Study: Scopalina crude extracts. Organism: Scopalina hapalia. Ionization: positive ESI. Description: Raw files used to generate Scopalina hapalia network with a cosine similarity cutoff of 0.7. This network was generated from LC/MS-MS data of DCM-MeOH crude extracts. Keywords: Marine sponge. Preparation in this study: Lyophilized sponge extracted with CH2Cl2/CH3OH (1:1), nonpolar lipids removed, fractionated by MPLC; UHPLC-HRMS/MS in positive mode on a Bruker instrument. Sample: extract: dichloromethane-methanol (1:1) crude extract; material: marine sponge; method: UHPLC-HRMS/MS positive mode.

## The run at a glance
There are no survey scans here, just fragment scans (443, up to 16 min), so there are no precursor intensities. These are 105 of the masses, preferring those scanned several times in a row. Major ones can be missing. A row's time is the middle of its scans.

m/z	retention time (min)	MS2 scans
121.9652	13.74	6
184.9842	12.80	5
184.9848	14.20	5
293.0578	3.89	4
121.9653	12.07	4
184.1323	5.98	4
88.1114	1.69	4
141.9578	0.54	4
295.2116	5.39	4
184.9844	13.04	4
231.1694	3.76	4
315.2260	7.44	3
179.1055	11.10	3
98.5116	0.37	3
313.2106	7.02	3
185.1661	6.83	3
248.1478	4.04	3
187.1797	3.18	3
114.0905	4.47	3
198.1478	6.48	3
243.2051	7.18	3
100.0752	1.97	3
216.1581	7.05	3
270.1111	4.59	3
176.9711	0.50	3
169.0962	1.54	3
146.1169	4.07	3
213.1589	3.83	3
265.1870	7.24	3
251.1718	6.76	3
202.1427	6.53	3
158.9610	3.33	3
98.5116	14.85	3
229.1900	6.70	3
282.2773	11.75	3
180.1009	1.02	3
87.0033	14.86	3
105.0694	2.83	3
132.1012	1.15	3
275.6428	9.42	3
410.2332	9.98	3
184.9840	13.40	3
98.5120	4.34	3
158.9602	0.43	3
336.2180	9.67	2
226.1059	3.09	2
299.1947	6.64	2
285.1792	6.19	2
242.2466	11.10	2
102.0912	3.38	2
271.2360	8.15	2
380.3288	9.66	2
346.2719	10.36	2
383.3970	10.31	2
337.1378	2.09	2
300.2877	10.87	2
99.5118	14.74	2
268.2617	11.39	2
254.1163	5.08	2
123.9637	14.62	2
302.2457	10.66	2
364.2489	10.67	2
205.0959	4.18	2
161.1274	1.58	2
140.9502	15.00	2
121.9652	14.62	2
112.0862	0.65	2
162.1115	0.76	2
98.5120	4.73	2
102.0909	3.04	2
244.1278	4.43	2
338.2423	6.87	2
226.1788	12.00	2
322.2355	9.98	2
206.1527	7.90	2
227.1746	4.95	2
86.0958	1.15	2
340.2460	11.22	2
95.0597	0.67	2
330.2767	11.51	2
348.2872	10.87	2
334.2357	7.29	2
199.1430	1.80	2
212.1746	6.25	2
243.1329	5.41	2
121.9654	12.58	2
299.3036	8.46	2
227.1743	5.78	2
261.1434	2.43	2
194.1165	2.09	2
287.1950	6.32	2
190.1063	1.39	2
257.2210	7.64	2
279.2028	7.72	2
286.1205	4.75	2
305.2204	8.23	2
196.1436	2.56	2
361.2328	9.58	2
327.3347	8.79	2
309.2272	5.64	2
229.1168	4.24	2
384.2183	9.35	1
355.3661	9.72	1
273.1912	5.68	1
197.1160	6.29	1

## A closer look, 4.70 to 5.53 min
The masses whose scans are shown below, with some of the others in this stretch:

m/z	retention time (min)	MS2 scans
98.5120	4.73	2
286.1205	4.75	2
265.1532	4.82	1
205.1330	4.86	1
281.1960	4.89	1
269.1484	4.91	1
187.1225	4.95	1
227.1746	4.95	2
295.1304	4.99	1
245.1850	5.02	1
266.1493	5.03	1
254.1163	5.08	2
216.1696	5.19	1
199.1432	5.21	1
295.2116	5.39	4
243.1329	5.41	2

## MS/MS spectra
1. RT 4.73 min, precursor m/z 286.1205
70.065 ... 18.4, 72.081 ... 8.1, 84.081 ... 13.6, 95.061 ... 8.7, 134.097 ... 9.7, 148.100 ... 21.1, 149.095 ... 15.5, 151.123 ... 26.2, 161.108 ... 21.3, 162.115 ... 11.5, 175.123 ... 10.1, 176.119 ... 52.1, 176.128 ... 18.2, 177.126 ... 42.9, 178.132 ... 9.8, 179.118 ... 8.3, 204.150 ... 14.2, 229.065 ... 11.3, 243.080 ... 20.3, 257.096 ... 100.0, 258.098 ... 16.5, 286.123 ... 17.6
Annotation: Candidate ion formulas, none certain: C12H20N3O3S+ 0.74. If right, neutral C12H19N3O3S, [M+H]+. Assuming C12H20N3O3S+: assigned product ions: 257.096 C11H17N2O3S+, 243.080 C10H15N2O3S+, 204.150 C12H18N3+, 179.118 C10H15N2O+, 176.128 C8H18NO3+, 176.119 C10H14N3+, 175.123 C11H15N2+, 161.108 C10H13N2+, 151.123 C9H15N2+, 134.097 C9H12N+, 95.061 C5H7N2+, 84.081 C5H10N+, 72.081 C4H10N+, 70.065 C4H8N+.

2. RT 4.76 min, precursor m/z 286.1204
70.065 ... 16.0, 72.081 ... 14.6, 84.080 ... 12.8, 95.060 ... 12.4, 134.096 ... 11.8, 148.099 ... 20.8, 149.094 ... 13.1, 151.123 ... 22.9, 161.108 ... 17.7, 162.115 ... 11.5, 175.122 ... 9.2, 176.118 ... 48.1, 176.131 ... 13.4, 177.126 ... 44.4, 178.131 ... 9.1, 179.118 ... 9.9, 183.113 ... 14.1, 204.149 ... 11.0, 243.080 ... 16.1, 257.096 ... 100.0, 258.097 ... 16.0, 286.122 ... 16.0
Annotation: Level 4: C12H19N3O3S | [M+H]+.
Assigned peaks: 286.122 = C12H20N3O3S+ (precursor) | 257.096 = C11H17N2O3S+ | 243.080 = C10H15N2O3S+ | 204.149 = C12H18N3+ | 183.113 = C9H15N2O2+ | 179.118 = C10H15N2O+ | 177.126 = C10H15N3+• | 176.131 = C11H16N2+• | 176.118 = C10H14N3+ | 175.122 = C11H15N2+ | 162.115 = C10H14N2+• | 161.108 = C10H13N2+ | 151.123 = C9H15N2+ | 149.094 = C8H11N3+• | 148.099 = C9H12N2+• | 134.096 = C9H12N+ | 95.060 = C5H7N2+ | 84.080 = C5H10N+ | 72.081 = C4H10N+ | 70.065 = C4H8N+

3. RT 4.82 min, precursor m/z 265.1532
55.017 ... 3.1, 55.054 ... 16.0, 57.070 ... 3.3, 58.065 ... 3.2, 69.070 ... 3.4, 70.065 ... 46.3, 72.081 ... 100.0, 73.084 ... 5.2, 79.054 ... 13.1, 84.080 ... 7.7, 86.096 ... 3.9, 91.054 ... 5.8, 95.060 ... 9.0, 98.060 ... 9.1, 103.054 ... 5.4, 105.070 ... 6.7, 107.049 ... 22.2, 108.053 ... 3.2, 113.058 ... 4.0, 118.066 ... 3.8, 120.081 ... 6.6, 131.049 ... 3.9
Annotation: Tentatively the lipid FA 10:5;O2 amide of putrescine (C14H20N2O3, [M+H]+). Confidence 0.85.
Assigned peaks: 120.081 = C8H10N+ | 107.049 = C7H7O+ | 105.070 = C8H9+ | 103.054 = C8H7+ | 98.060 = C5H8NO+ | 95.060 = C5H7N2+ | 91.054 = C7H7+ | 84.080 = C5H10N+ | 79.054 = C6H7+ | 72.081 = C4H10N+ | 70.065 = C4H8N+ | 55.054 = C4H7+

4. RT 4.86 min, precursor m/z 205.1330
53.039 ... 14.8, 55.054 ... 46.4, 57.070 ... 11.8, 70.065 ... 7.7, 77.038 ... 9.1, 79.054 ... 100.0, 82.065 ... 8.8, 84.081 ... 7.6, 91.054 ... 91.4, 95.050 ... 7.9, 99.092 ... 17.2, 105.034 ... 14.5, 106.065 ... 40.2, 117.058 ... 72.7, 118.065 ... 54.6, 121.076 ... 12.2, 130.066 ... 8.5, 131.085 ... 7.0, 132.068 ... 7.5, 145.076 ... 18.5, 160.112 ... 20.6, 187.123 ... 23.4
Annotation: C12H17N2O+; most likely C12H16N2O as [M+H]+. No structure assigned. Confidence 0.84.
Assigned peaks: 187.123 = C12H15N2+ | 160.112 = C11H14N+ | 145.076 = C9H9N2+ | 131.085 = C10H11+ | 130.066 = C9H8N+ | 121.076 = C7H9N2+ | 118.065 = C8H8N+ | 117.058 = C8H7N+• | 106.065 = C7H8N+ | 105.034 = C7H5O+ | 99.092 = C5H11N2+ | 95.050 = C6H7O+ | 91.054 = C7H7+ | 84.081 = C5H10N+ | 82.065 = C5H8N+ | 79.054 = C6H7+ | 77.038 = C6H5+ | 70.065 = C4H8N+ | 57.070 = C4H9+ | 55.054 = C4H7+ | 53.039 = C4H5+

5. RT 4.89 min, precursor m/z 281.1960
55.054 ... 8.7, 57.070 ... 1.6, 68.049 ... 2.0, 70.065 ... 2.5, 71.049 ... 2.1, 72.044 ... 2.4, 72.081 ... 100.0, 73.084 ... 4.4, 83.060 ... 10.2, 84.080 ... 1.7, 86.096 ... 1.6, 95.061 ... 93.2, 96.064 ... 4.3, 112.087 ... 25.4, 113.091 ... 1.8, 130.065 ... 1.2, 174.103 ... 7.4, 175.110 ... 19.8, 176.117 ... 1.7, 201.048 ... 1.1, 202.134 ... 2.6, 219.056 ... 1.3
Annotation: Fragments with one fitting formula: 112.087 C5H10N3+, 95.061 C5H7N2+, 83.060 C4H7N2+, 72.081 C4H10N+, 55.054 C4H7+.

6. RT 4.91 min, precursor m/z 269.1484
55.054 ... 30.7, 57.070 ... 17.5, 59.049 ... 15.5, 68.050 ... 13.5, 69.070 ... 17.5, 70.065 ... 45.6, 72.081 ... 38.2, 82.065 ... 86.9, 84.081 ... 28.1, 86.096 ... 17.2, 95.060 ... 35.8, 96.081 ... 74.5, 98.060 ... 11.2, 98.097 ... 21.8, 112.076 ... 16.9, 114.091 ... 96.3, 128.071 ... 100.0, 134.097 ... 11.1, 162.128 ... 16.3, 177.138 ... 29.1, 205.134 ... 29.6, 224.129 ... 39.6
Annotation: Precursor loses CH3NO to 224.129, CH2O2 + H2O to 205.134. Fragments with one fitting formula: 128.071 C6H10NO2+, 114.091 C6H12NO+, 112.076 C6H10NO+, 98.097 C6H12N+, 98.060 C5H8NO+, 96.081 C6H10N+, 95.060 C5H7N2+, 86.096 C5H12N+, 84.081 C5H10N+, 82.065 C5H8N+, 72.081 C4H10N+, 70.065 C4H8N+, 69.070 C5H9+, 68.050 C4H6N+, 59.049 C3H7O+, 57.070 C4H9+, 55.054 C4H7+. Often a marker: 86.096 (leucine or isoleucine immonium), 84.081 (lysine or pipecolate immonium), 70.065 (proline immonium); isomers are possible. Candidate ion formulas, none certain: C13H21N2O4+ 0.12.

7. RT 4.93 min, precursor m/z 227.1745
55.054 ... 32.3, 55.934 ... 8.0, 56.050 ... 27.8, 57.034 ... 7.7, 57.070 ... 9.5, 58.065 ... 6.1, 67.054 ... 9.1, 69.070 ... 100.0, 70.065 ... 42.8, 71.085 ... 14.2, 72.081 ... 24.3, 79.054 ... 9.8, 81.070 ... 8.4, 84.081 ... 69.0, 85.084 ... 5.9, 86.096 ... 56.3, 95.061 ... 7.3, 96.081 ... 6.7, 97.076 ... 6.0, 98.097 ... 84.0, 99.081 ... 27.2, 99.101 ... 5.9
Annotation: Ion formula probably C12H23N2O2+. This spectrum alone may not be enough to confirm it. Confidence 0.64.
Assigned peaks: 99.081 = C6H11O+ | 98.097 = C6H12N+ | 97.076 = C5H9N2+ | 96.081 = C6H10N+ | 95.061 = C5H7N2+ | 86.096 = C5H12N+ | 84.081 = C5H10N+ | 81.070 = C6H9+ | 79.054 = C6H7+ | 72.081 = C4H10N+ | 71.085 = C5H11+ | 70.065 = C4H8N+ | 69.070 = C5H9+ | 67.054 = C5H7+ | 58.065 = C3H8N+ | 57.070 = C4H9+ | 57.034 = C3H5O+ | 56.050 = C3H6N+ | 55.054 = C4H7+

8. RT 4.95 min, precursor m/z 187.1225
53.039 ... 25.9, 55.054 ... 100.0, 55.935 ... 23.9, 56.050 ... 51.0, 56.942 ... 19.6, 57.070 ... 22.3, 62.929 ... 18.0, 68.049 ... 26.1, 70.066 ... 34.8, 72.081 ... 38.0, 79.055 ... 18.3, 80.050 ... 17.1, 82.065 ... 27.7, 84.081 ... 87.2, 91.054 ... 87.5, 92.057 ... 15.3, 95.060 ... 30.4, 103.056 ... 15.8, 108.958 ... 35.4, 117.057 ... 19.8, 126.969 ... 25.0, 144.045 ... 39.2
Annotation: Ion formula probably C12H15N2+. Another ion of the same compound would help confirm this. Confidence 0.58.
Assigned peaks: 117.057 = C8H7N+• | 95.060 = C5H7N2+ | 91.054 = C7H7+ | 84.081 = C5H10N+ | 82.065 = C5H8N+ | 80.050 = C5H6N+ | 79.055 = C6H7+ | 72.081 = C4H10N+ | 70.066 = C4H8N+ | 68.049 = C4H6N+ | 57.070 = C4H9+ | 56.050 = C3H6N+ | 55.054 = C4H7+ | 53.039 = C4H5+

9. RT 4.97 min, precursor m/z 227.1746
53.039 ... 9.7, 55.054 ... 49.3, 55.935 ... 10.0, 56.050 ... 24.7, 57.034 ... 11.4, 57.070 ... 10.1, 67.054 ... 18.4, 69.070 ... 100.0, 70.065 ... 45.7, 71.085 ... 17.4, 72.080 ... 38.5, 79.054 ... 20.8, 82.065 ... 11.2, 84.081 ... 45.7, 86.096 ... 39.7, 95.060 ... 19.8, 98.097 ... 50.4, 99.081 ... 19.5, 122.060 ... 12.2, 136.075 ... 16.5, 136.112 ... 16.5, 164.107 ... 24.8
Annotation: Precursor loses C3H9NO2 to 136.112. Fragments with one fitting formula: 136.112 C9H14N+, 99.081 C6H11O+, 98.097 C6H12N+, 95.060 C5H7N2+, 86.096 C5H12N+, 84.081 C5H10N+, 82.065 C5H8N+, 79.054 C6H7+, 72.080 C4H10N+, 71.085 C5H11+, 70.065 C4H8N+, 69.070 C5H9+, 67.054 C5H7+, 57.070 C4H9+, 57.034 C3H5O+, 56.050 C3H6N+, 55.054 C4H7+, 53.039 C4H5+. Often a marker: 86.096 (leucine or isoleucine immonium), 84.081 (lysine or pipecolate immonium), 70.065 (proline immonium); isomers are possible. Candidate ion formulas, none certain: C12H23N2O2+ 0.46.

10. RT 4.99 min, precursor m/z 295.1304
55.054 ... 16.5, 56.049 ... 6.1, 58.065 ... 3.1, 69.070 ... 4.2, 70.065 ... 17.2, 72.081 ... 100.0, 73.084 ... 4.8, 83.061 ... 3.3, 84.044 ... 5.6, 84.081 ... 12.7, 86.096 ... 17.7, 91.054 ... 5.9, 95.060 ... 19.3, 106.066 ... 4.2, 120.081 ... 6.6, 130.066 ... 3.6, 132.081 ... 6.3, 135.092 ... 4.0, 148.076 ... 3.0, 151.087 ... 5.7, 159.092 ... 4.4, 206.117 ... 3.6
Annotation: Fragments with one fitting formula: 151.087 C8H11N2O+, 120.081 C8H10N+, 95.060 C5H7N2+, 91.054 C7H7+, 86.096 C5H12N+, 84.081 C5H10N+, 84.044 C4H6NO+, 72.081 C4H10N+, 70.065 C4H8N+, 56.049 C3H6N+, 55.054 C4H7+. Often a marker: 86.096 (leucine or isoleucine immonium), 70.065 (proline immonium); isomers are possible.

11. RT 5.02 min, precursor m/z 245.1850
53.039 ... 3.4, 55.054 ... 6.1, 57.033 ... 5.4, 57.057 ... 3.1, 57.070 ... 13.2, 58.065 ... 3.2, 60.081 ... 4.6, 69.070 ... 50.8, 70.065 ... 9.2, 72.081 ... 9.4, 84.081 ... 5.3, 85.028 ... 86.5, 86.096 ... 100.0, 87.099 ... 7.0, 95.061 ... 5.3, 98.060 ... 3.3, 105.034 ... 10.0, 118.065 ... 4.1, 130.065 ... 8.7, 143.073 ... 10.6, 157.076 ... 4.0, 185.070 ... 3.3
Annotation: The ion is C12H25N2O3+. Confidence 0.99.
Assigned peaks: 130.065 = C9H8N+ | 118.065 = C8H8N+ | 105.034 = C7H5O+ | 95.061 = C5H7N2+ | 86.096 = C5H12N+ | 85.028 = C4H5O2+ | 84.081 = C5H10N+ | 72.081 = C4H10N+ | 70.065 = C4H8N+ | 69.070 = C5H9+ | 60.081 = C3H10N+ | 57.070 = C4H9+ | 57.033 = C3H5O+ | 55.054 = C4H7+

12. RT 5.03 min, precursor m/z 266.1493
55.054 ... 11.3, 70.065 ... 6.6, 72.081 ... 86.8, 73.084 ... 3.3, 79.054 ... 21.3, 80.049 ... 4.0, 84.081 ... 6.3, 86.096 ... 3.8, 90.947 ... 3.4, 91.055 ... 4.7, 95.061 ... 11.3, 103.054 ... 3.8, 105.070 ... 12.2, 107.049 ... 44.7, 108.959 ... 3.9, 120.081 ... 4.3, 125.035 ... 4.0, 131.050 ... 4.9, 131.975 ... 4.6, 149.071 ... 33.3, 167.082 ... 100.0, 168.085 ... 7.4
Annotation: Fragments with one fitting formula: 107.049 C7H7O+, 105.070 C8H9+, 95.061 C5H7N2+, 84.081 C5H10N+, 79.054 C6H7+, 72.081 C4H10N+, 70.065 C4H8N+, 55.054 C4H7+.

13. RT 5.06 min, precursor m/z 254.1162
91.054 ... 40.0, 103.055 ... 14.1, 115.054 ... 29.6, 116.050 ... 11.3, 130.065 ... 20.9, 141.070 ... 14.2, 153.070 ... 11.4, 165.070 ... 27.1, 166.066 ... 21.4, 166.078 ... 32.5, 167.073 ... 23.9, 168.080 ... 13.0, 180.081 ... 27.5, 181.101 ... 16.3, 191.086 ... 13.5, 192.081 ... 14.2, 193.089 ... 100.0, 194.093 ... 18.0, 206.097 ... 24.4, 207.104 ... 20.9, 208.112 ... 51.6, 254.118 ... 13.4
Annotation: C16H16NO2+; most likely C16H15NO2 as [M+H]+. No structure assigned. Confidence 0.95.
Assigned peaks: 254.118 = C16H16NO2+ (precursor) | 208.112 = C15H14N+ | 207.104 = C15H13N+• | 206.097 = C15H12N+ | 193.089 = C14H11N+• | 191.086 = C15H11+ | 181.101 = C14H13+ | 180.081 = C13H10N+ | 168.080 = C12H10N+ | 167.073 = C12H9N+• | 166.078 = C13H10+• | 166.066 = C12H8N+ | 165.070 = C13H9+ | 153.070 = C12H9+ | 141.070 = C11H9+ | 130.065 = C9H8N+ | 116.050 = C8H6N+ | 115.054 = C9H7+ | 103.055 = C8H7+ | 91.054 = C7H7+

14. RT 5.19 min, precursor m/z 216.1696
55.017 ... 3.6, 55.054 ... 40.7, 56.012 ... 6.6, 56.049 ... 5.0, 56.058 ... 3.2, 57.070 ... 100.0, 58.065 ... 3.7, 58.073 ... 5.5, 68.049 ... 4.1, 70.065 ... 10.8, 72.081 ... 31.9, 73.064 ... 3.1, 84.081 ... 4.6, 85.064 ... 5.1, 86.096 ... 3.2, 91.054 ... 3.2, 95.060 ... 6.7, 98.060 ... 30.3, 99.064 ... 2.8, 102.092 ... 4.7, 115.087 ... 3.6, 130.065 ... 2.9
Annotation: C10H22N3O2+; most likely C10H21N3O2 as [M+H]+. No structure assigned. Confidence 0.82.
Candidates for C10H21N3O2 [M+H]+, with the chance of each: N-[4-(carbamoylamino)butyl]-3-methylbutanamide, CC(C)CC(=O)NCCCCNC(N)=O (0.49) | something else (0.51)
Assigned peaks: 102.092 = C5H12NO+ | 98.060 = C5H8NO+ | 95.060 = C5H7N2+ | 85.064 = C5H9O+ | 84.081 = C5H10N+ | 72.081 = C4H10N+ | 70.065 = C4H8N+ | 68.049 = C4H6N+ | 57.070 = C4H9+ | 56.049 = C3H6N+ | 56.012 = C2H2NO+ | 55.054 = C4H7+

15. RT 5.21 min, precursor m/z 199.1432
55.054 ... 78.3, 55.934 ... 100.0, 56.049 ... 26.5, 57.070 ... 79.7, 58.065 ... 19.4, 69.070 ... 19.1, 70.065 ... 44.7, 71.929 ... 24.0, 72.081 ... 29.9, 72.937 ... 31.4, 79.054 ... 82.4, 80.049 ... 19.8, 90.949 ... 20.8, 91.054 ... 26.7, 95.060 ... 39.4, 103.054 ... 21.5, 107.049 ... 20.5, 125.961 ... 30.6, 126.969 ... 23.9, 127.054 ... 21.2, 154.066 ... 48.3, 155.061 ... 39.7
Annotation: Ion formula probably C10H19N2O2+. Another ion of the same compound would help confirm this. Confidence 0.81.
Assigned peaks: 107.049 = C7H7O+ | 103.054 = C8H7+ | 95.060 = C5H7N2+ | 91.054 = C7H7+ | 80.049 = C5H6N+ | 79.054 = C6H7+ | 72.081 = C4H10N+ | 70.065 = C4H8N+ | 69.070 = C5H9+ | 58.065 = C3H8N+ | 57.070 = C4H9+ | 56.049 = C3H6N+ | 55.054 = C4H7+

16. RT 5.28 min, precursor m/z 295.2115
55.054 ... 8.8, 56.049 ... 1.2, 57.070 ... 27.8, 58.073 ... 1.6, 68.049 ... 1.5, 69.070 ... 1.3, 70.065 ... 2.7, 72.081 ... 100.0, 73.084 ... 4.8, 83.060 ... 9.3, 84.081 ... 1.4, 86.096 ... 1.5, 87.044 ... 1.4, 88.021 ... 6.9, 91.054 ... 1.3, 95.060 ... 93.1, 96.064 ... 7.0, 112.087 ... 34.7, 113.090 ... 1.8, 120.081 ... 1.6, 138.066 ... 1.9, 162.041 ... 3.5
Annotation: Fragments with one fitting formula: 112.087 C5H10N3+, 95.060 C5H7N2+, 83.060 C4H7N2+, 72.081 C4H10N+, 57.070 C4H9+, 55.054 C4H7+. Candidate ion formulas, none certain: C15H27N4O2+ 0.09.

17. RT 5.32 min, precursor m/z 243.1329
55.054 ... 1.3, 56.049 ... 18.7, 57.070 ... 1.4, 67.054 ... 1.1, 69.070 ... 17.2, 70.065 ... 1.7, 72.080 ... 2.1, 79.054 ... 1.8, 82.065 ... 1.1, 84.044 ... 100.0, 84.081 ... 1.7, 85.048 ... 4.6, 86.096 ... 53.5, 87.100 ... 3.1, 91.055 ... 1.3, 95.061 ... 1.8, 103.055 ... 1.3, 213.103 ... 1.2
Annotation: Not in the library, but it fragments like Pro-ile (CCC(C)C(NC(=O)C1CCCN1)C(=O)O) offset by +13.9793 = +O -H2. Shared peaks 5, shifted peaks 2. Likely C11H18N2O4, observed as [M+H]+. Most simply CH2 oxidized to a carbonyl, position undetermined. Treat the relationship as a lead only.
Assigned peaks: 91.055 = C7H7+ | 86.096 = C5H12N+ | 84.081 = C5H10N+ | 84.044 = C4H6NO+ | 72.080 = C4H10N+ | 70.065 = C4H8N+ | 69.070 = C5H9+ | 55.054 = C4H7+

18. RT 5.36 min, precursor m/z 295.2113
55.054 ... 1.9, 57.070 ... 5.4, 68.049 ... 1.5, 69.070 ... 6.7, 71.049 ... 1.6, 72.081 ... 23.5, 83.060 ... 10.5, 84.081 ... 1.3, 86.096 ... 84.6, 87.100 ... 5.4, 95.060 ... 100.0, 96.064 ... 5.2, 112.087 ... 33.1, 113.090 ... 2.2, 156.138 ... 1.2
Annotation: Candidate ion formulas, none certain: C15H27N4O2+ 0.62. If right, neutral C15H26N4O2, [M+H]+. Assuming C15H27N4O2+: assigned product ions: 112.087 C5H10N3+, 95.060 C5H7N2+, 86.096 C5H12N+, 83.060 C4H7N2+, 72.081 C4H10N+, 69.070 C5H9+, 57.070 C4H9+.

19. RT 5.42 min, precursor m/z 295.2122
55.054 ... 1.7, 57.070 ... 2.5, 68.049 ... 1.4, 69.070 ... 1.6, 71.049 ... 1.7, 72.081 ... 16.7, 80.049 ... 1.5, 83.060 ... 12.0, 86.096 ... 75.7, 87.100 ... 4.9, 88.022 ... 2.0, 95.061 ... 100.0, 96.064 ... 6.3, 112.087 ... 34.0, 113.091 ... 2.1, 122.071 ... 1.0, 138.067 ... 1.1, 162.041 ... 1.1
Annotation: Fragments with one fitting formula: 95.061 C5H7N2+, 86.096 C5H12N+, 83.060 C4H7N2+, 72.081 C4H10N+. Often a marker: 86.096 (leucine or isoleucine immonium); isomers are possible.

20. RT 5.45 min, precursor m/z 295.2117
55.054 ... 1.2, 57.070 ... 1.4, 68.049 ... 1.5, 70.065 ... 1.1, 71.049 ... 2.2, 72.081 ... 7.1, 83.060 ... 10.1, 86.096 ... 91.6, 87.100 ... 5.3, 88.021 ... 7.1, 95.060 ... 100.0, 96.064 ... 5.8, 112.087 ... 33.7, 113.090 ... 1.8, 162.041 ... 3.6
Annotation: Fragments with one fitting formula: 95.060 C5H7N2+, 86.096 C5H12N+, 83.060 C4H7N2+, 72.081 C4H10N+. Often a marker: 86.096 (leucine or isoleucine immonium); isomers are possible. Candidate ion formulas, none certain: C15H27N4O2+ 0.09.

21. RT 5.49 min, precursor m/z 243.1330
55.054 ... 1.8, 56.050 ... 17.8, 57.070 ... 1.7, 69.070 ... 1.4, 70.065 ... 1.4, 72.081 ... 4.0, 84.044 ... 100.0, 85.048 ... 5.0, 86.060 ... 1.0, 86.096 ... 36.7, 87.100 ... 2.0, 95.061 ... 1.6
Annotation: Ion formula probably C11H19N2O4+. Confidence 0.81. Likely class: Carboxylic acids and derivatives.
Candidates, with the chance of each: Pyroglutamylleucine, CC(C)CC(NC(=O)C1CCC(=O)N1)C(=O)O as [M+H]+ (0.15) | CC(C)CC1NC(=O)C(CCC(=O)O)NC1=O as [M+H]+ (0.04) | Glu-Leu, CC(C)CC(NC(=O)C(N)CCC(=O)O)C(=O)O as [M+H-H2O]+ (0.03) | something else (0.78)
Assigned peaks: 86.096 = C5H12N+ | 84.044 = C4H6NO+ | 56.050 = C3H6N+

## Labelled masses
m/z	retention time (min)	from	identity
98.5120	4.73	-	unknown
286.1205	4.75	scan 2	probably C12H19N3O3S [M+H]+
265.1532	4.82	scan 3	tentatively FA 10:5;O2 amide of putrescine, C14H20N2O3 [M+H]+
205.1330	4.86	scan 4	probably C12H16N2O [M+H]+
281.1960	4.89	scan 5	unknown
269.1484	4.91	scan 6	unknown
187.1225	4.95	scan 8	tentatively C12H15N2+
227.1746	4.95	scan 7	tentatively C12H23N2O2+
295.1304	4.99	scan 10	unknown
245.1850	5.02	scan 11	C12H25N2O3+
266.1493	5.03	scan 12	unknown
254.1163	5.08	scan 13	probably C16H15NO2 [M+H]+
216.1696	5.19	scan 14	probably C10H21N3O2 [M+H]+
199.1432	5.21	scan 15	tentatively C10H19N2O2+
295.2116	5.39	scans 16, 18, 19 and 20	unknown
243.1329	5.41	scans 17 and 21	probably C11H18N2O4 [M+H]+